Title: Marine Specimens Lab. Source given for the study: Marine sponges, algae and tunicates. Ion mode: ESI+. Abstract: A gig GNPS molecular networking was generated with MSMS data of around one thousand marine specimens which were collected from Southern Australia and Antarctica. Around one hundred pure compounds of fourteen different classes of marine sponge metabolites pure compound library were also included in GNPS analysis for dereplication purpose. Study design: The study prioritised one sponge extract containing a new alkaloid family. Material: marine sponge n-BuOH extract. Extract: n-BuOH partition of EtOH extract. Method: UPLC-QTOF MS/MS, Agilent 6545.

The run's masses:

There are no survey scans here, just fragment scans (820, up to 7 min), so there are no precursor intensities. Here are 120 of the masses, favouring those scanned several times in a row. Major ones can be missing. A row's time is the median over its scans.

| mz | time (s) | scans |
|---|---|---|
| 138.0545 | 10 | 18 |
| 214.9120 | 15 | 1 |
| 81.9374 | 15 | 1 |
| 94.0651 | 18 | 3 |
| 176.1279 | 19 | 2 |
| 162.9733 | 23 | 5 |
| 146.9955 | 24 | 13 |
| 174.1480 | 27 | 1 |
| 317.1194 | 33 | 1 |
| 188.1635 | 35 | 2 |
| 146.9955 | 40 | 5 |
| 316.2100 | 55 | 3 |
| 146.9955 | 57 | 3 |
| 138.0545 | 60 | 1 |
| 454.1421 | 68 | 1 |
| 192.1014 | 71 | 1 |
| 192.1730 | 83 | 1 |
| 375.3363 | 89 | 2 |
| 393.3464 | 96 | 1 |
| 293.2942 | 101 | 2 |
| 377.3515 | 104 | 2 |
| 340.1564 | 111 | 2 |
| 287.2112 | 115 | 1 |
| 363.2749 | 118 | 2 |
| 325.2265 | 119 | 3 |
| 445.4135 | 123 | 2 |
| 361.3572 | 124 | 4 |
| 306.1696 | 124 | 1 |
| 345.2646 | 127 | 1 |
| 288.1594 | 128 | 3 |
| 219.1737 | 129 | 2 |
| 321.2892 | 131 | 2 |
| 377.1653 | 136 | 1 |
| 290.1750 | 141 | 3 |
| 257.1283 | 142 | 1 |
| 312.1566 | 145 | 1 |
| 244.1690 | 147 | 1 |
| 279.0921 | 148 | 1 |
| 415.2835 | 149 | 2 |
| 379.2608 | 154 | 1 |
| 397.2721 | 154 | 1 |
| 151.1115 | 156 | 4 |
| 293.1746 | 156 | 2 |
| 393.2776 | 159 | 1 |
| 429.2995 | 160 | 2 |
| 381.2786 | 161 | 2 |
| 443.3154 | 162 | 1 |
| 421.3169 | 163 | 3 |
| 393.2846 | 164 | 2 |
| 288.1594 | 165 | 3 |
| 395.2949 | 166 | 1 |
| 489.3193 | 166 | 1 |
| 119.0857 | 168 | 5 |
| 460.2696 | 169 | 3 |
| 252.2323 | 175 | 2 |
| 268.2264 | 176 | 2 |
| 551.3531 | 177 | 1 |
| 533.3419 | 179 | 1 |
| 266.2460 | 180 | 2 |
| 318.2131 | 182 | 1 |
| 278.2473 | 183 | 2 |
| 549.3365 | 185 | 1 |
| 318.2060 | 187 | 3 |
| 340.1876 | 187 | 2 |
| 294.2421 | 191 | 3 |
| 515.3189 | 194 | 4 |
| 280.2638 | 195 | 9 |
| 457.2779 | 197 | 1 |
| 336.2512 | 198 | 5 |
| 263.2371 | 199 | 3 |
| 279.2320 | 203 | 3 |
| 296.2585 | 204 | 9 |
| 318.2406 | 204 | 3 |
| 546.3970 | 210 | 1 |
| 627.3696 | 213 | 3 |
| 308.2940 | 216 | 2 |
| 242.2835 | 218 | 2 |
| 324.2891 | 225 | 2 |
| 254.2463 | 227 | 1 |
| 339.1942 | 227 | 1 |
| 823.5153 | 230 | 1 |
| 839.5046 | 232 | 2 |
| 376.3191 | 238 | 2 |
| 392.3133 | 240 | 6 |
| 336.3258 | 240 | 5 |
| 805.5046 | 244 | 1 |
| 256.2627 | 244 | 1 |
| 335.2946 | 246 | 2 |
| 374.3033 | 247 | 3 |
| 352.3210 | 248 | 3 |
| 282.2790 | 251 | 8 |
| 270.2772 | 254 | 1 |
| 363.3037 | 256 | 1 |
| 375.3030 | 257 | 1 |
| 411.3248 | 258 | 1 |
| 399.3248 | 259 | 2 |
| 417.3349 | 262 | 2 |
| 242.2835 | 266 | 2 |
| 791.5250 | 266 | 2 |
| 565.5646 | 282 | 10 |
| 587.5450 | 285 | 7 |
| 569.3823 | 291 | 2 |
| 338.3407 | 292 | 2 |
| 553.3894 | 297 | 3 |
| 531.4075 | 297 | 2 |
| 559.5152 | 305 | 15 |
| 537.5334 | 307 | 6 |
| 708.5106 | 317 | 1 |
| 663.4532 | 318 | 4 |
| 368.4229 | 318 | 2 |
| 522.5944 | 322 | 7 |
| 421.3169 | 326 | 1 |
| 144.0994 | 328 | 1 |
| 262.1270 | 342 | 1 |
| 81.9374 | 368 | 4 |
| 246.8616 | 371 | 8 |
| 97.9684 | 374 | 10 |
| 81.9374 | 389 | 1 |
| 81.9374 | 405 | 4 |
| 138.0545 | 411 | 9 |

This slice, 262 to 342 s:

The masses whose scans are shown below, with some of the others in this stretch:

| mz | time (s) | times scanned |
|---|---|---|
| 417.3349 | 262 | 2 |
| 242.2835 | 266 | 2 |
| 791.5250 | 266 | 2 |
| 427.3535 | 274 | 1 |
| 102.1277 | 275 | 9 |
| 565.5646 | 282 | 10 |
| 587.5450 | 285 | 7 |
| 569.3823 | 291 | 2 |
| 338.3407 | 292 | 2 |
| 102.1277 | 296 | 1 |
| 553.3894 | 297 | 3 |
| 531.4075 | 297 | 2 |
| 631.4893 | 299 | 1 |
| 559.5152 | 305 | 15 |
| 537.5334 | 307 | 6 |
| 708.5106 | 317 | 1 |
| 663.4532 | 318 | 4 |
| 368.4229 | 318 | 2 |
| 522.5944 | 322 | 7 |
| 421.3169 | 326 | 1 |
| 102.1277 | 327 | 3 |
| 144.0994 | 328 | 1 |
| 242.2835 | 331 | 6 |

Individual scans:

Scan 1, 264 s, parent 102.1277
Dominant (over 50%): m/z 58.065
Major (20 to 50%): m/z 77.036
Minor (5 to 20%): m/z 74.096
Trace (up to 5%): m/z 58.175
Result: Likely formula C6H15N ([M+H]+, ion C6H16N+). Likely class: Organonitrogen compounds.
Fragment ions:
- 58.065 = C3H8N+ (C3H8 lost)
- 74.096 = C4H12N+ (C2H4 lost)
Chance of each structure for C6H15N [M+H]+:
- Triethylamine, CCN(CC)CC, p=38%
- hexylamine, CCCCCCN, p=15%
- 1,3-Dimethylbutylamine, CC(C)CC(C)N, p=13%
- not listed, p=34%

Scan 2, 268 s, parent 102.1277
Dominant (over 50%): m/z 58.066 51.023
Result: Likely formula C6H15N ([M+H]+, ion C6H16N+). Likely class: Organonitrogen compounds.
Fragment ions:
- 58.066 = C3H8N+ (C3H8 lost)
Chance of each structure for C6H15N [M+H]+:
- Triethylamine, CCN(CC)CC, p=38%
- 1,3-Dimethylbutylamine, CC(C)CC(C)N, p=11%
- Dipropylamine, CCCNCCC, p=10%
- not listed, p=41%

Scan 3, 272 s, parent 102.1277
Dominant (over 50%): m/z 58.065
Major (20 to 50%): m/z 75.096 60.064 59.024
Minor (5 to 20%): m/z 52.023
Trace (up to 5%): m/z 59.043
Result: Likely formula C6H15N ([M+H]+, ion C6H16N+). Likely class: Organonitrogen compounds.
Fragment ions:
- 58.065 = C3H8N+ (C3H8 lost)
Chance of each structure for C6H15N [M+H]+:
- Triethylamine, CCN(CC)CC, p=43%
- 1,3-Dimethylbutylamine, CC(C)CC(C)N, p=7%
- N,N-dimethylbutylamine, CCCCN(C)C, p=5%
- hexylamine, CCCCCCN, p=5%
- not listed, p=40%

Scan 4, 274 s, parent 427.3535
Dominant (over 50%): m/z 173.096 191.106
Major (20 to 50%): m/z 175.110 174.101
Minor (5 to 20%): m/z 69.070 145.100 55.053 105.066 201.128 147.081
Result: Likely formula C29H46O2 ([M+H]+, ion C29H47O2+). Likely class: Steroids and steroid derivatives.
Fragment ions:
- 55.053 = C4H7+
- 69.070 = C5H9+
- 145.100 = C11H13+
- 147.081 = C10H11O+
- 173.096 = C12H13O+
- 175.110 = C12H15O+
- 191.106 = C12H15O2+
- 201.128 = C14H17O+
Chance of each structure for C29H46O2 [M+H]+:
- CCC(CCC(C)C1CCC2C3=C(CCC21C)C1(C)CCC(O)CC1=CC3=O)C(C)C, p=30%
- not listed, p=70%

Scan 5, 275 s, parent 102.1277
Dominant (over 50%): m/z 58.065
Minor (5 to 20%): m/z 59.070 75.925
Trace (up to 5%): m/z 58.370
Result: Likely formula C6H15N ([M+H]+, ion C6H16N+). Likely class: Organonitrogen compounds.
Fragment ions:
- 58.065 = C3H8N+ (C3H8 lost)
Chance of each structure for C6H15N [M+H]+:
- Triethylamine, CCN(CC)CC, p=35%
- Dipropylamine, CCCNCCC, p=8%
- 1,3-Dimethylbutylamine, CC(C)CC(C)N, p=7%
- not listed, p=50%

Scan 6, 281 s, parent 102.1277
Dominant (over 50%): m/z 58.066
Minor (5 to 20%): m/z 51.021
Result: Likely Triethylamine, CCN(CC)CC (C6H15N, [M+H]+). Likely class: Organonitrogen compounds.
Fragment ions:
- 58.066 = C3H8N+ (C3H8 lost)
Chance of each structure for C6H15N [M+H]+:
- Triethylamine, CCN(CC)CC, p=76%
- not listed, p=24%

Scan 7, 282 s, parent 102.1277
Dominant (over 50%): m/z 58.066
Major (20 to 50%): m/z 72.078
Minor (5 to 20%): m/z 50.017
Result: Likely formula C6H15N ([M+H]+, ion C6H16N+). Likely class: Organonitrogen compounds.
Fragment ions:
- 58.066 = C3H8N+ (C3H8 lost)
Chance of each structure for C6H15N [M+H]+:
- Triethylamine, CCN(CC)CC, p=38%
- hexylamine, CCCCCCN, p=10%
- 1,3-Dimethylbutylamine, CC(C)CC(C)N, p=9%
- not listed, p=43%

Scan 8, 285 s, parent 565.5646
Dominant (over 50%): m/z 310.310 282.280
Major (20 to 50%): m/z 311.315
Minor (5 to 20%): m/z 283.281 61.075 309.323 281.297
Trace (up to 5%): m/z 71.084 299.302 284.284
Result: Likely N-[2-(hexadecanoylamino)ethyl]octadecanamide, CCCCCCCCCCCCCCCCCC(=O)NCCNC(=O)CCCCCCCCCCCCCCC or a close isomer (C36H72N2O2, [M+H]+).
Fragment ions:
- 61.075 = C2H9N2+
- 71.084 = C5H11+
- 281.297 = C18H37N2+
- 282.280 = C18H36NO+
- 309.323 = C20H41N2+
- 310.310 = C20H40NO+

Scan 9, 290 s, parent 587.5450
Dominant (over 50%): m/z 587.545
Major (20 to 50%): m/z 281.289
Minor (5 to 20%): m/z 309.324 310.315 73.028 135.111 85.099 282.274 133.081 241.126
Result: Comes out with scan 8, and together they fit one molecule, C36H72N2O2, as [M+H]+ there and [M+Na]+ here. So this ion is probably C36H72N2NaO2+.

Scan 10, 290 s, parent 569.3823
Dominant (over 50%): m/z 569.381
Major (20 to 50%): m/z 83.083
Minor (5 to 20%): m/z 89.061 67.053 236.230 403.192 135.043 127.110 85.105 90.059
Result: The ion is C30H58NaO6S+. Another ion of the same compound would help confirm this.

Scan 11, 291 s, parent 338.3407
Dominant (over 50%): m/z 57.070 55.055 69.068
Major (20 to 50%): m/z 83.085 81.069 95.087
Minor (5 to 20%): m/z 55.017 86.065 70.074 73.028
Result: Likely formula C22H43NO ([M+H]+, ion C22H44NO+). Likely class: Fatty Acyls.
Fragment ions:
- 55.017 = C3H3O+
- 55.055 = C4H7+
- 57.070 = C4H9+
- 69.068 = C5H9+
- 81.069 = C6H9+
- 83.085 = C6H11+

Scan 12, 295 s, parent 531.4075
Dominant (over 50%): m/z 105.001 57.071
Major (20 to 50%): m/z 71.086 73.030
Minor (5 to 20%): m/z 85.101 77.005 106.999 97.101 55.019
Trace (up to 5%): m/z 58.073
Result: Likely CCCCCCCCCCCCOC(=O)CCSCCC(=O)OCCCCCCC(O)CCCCC or a close isomer (C30H58O5S, [M+H]+). Likely class: Carboxylic acids and derivatives.
Fragment ions:
- 55.019 = C3H3O+
- 57.071 = C4H9+
- 71.086 = C5H11+
- 73.030 = C3H5O2+
- 77.005 = C2H5OS+
- 85.101 = C6H13+
- 97.101 = C7H13+
- 105.001 = C3H5O2S+

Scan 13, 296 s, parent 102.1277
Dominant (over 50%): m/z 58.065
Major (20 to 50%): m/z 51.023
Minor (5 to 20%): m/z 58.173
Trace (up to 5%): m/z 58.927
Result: Likely formula C6H15N ([M+H]+, ion C6H16N+). Likely class: Organonitrogen compounds.
Fragment ions:
- 58.065 = C3H8N+ (C3H8 lost)
Chance of each structure for C6H15N [M+H]+:
- Triethylamine, CCN(CC)CC, p=38%
- 1,3-Dimethylbutylamine, CC(C)CC(C)N, p=10%
- 4-methylpentan-1-amine, CC(C)CCCN, p=9%
- not listed, p=43%

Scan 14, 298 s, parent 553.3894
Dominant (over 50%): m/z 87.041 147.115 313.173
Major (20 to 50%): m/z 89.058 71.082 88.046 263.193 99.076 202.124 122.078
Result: Comes out with scan 12, and together they fit one molecule, C30H58O5S, as [M+H]+ there and [M+Na]+ here. So this ion is probably C30H58NaO5S+.

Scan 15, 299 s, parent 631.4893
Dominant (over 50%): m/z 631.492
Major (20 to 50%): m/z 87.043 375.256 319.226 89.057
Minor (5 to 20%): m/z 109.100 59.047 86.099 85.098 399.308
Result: By mass alone: 87.043 C4H7O2+.

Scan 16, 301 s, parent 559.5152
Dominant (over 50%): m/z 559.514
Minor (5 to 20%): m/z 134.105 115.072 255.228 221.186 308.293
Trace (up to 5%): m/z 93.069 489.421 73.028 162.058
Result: The ion is C34H68N2NaO2+. Another ion of the same compound would help confirm this.

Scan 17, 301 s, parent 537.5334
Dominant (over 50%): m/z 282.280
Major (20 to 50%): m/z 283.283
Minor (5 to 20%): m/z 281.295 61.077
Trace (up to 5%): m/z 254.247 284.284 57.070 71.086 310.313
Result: Tentatively N-[2-(hexadecanoylamino)ethyl]hexadecanamide, CCCCCCCCCCCCCCCC(=O)NCCNC(=O)CCCCCCCCCCCCCCC or a related isomer (C34H68N2O2, [M+H]+).
Fragment ions:
- 61.077 = C2H9N2+
- 254.247 = C16H32NO+
- 281.295 = C18H37N2+
- 282.280 = C18H36NO+

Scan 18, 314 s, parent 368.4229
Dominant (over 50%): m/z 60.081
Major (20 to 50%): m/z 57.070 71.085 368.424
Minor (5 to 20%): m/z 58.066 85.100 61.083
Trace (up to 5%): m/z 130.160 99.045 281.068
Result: Likely docosyl(trimethyl)azanium, CCCCCCCCCCCCCCCCCCCCCC[N+](C)(C)C or a close isomer (C25H54N, [M]+). Likely class: Organonitrogen compounds.
Fragment ions:
- 57.070 = C4H9+
- 58.066 = C3H8N+
- 60.081 = C3H10N+
- 71.085 = C5H11+
- 85.100 = C6H13+
- 130.160 = C8H20N+
- 368.424 = precursor

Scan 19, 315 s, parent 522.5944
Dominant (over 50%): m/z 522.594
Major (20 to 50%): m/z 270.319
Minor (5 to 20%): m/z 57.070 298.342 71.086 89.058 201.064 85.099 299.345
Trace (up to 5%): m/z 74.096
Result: Tentative composition C36H76N+.

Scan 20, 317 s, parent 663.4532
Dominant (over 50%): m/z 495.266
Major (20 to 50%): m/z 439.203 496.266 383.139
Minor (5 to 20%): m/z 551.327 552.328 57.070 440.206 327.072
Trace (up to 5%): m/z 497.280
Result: Likely Tris(2,4-di-tert-butylphenyl)phosphate, CC(C)(C)c1ccc(OP(=O)(Oc2ccc(C(C)(C)C)cc2C(C)(C)C)Oc2ccc(C(C)(C)C)cc2C(C)(C)C)c(C(C)(C)C)c1 (C42H63O4P, [M+H]+). Likely class: Organic phosphoric acids and derivatives.
Fragment ions:
- 57.070 = C4H9+
- 383.139 = C22H24O4P+
- 439.203 = C26H32O4P+
- 495.266 = C30H40O4P+ (C12H24 lost)
- 497.280 = C30H42O4P+ (C12H22 lost)
- 551.327 = C34H48O4P+ (C8H16 lost)
Chance of each structure for C42H63O4P [M+H]+:
- Tris(2,4-di-tert-butylphenyl)phosphate, CC(C)(C)c1ccc(OP(=O)(Oc2ccc(C(C)(C)C)cc2C(C)(C)C)Oc2ccc(C(C)(C)C)cc2C(C)(C)C)c(C(C)(C)C)c1, p=82%
- not listed, p=18%

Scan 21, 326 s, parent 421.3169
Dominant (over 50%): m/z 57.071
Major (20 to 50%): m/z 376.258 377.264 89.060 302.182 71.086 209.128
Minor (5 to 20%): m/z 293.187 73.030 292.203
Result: Formula candidates: C23H41N4O3+ 0.14. Mass differences fit C2H7N to 376.258. By mass alone: 89.060 C4H9O2+, 71.086 C5H11+, 57.071 C4H9+. Commonly read as 89.060 (polyethylene glycol unit), though other structures fit.

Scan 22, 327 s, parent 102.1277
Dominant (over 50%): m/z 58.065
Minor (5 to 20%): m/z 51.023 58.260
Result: Likely Triethylamine, CCN(CC)CC (C6H15N, [M+H]+). Likely class: Organonitrogen compounds.
Fragment ions:
- 58.065 = C3H8N+ (C3H8 lost)
Chance of each structure for C6H15N [M+H]+:
- Triethylamine, CCN(CC)CC, p=76%
- not listed, p=24%

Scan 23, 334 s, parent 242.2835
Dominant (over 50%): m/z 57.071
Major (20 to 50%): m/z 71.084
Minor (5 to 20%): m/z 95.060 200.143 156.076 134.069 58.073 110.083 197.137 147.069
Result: The ion is C16H36N+. Much of the strong signal is not assigned to this ion.

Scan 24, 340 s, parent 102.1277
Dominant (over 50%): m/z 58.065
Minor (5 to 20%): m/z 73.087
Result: Likely Triethylamine, CCN(CC)CC (C6H15N, [M+H]+). Likely class: Organonitrogen compounds. This scan alone may not settle the call.
Fragment ions:
- 58.065 = C3H8N+ (C3H8 lost)
Chance of each structure for C6H15N [M+H]+:
- Triethylamine, CCN(CC)CC, p=76%
- not listed, p=24%

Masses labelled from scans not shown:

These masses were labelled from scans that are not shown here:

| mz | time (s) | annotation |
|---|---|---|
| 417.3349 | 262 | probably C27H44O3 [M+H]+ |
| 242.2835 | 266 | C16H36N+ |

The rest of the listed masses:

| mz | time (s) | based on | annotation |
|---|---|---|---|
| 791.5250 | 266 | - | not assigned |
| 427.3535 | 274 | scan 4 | probably C29H46O2 [M+H]+ |
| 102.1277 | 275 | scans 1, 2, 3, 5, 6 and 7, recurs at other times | likely Triethylamine, C6H15N [M+H]+, usually a lab contaminant (perhaps background, or a peak's tail) |
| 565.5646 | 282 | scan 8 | likely N-[2-(hexadecanoylamino)ethyl]octadecanamide or an isomer, C36H72N2O2 [M+H]+, usually a lab contaminant |
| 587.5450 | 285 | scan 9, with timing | probably [M+Na]+ of the molecule that gives 565.5646 (likely N-[2-(hexadecanoylamino)ethyl]octadecanamide or an isomer), usually a lab contaminant |
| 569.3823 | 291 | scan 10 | probably C30H58NaO6S+ |
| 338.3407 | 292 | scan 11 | probably C22H43NO [M+H]+ |
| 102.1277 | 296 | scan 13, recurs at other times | probably C6H15N [M+H]+ (perhaps background, or a peak's tail) |
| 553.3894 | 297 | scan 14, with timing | probably [M+Na]+ of the molecule that gives 531.4075 (likely CCCCCCCCCCCCOC(=O)CCSCCC(=O)OCCCCCCC(O)CCCCC or an isomer), usually a lab contaminant |
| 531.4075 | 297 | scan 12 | likely CCCCCCCCCCCCOC(=O)CCSCCC(=O)OCCCCCCC(O)CCCCC or an isomer, C30H58O5S [M+H]+, usually a lab contaminant |
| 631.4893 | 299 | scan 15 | not assigned |
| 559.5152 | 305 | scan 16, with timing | probably [M+Na]+ of the molecule that gives 537.5334 (tentatively N-[2-(hexadecanoylamino)ethyl]hexadecanamide or an isomer), usually a lab contaminant |
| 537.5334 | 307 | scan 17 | tentatively N-[2-(hexadecanoylamino)ethyl]hexadecanamide or an isomer, C34H68N2O2 [M+H]+, usually a lab contaminant |
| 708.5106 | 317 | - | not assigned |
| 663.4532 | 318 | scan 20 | likely Tris(2,4-di-tert-butylphenyl)phosphate, C42H63O4P [M+H]+, usually a lab contaminant |
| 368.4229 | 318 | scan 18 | likely docosyl(trimethyl)azanium or an isomer, C25H54N [M]+, usually a lab contaminant |
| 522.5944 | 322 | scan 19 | tentatively C36H76N+ |
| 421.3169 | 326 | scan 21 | not assigned |
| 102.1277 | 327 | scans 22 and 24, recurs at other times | likely Triethylamine, C6H15N [M+H]+, usually a lab contaminant (perhaps background, or a peak's tail) |
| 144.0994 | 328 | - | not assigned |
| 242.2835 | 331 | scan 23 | probably C16H36N+ (the spectrum may be mixed) |

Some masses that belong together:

- At 282 s, 2 masses probably come from one molecule, likely N-[2-(hexadecanoylamino)ethyl]octadecanamide or an isomer (C36H72N2O2), usually a lab contaminant: 565.5646 [M+H]+ and 587.5450 [M+Na]+.
- At 297 s, 2 masses probably come from one molecule, likely CCCCCCCCCCCCOC(=O)CCSCCC(=O)OCCCCCCC(O)CCCCC or an isomer (C30H58O5S), usually a lab contaminant: 531.4075 [M+H]+ and 553.3894 [M+Na]+.
- At 307 s, 2 masses probably come from one molecule, tentatively N-[2-(hexadecanoylamino)ethyl]hexadecanamide or an isomer (C34H68N2O2), usually a lab contaminant: 537.5334 [M+H]+ and 559.5152 [M+Na]+.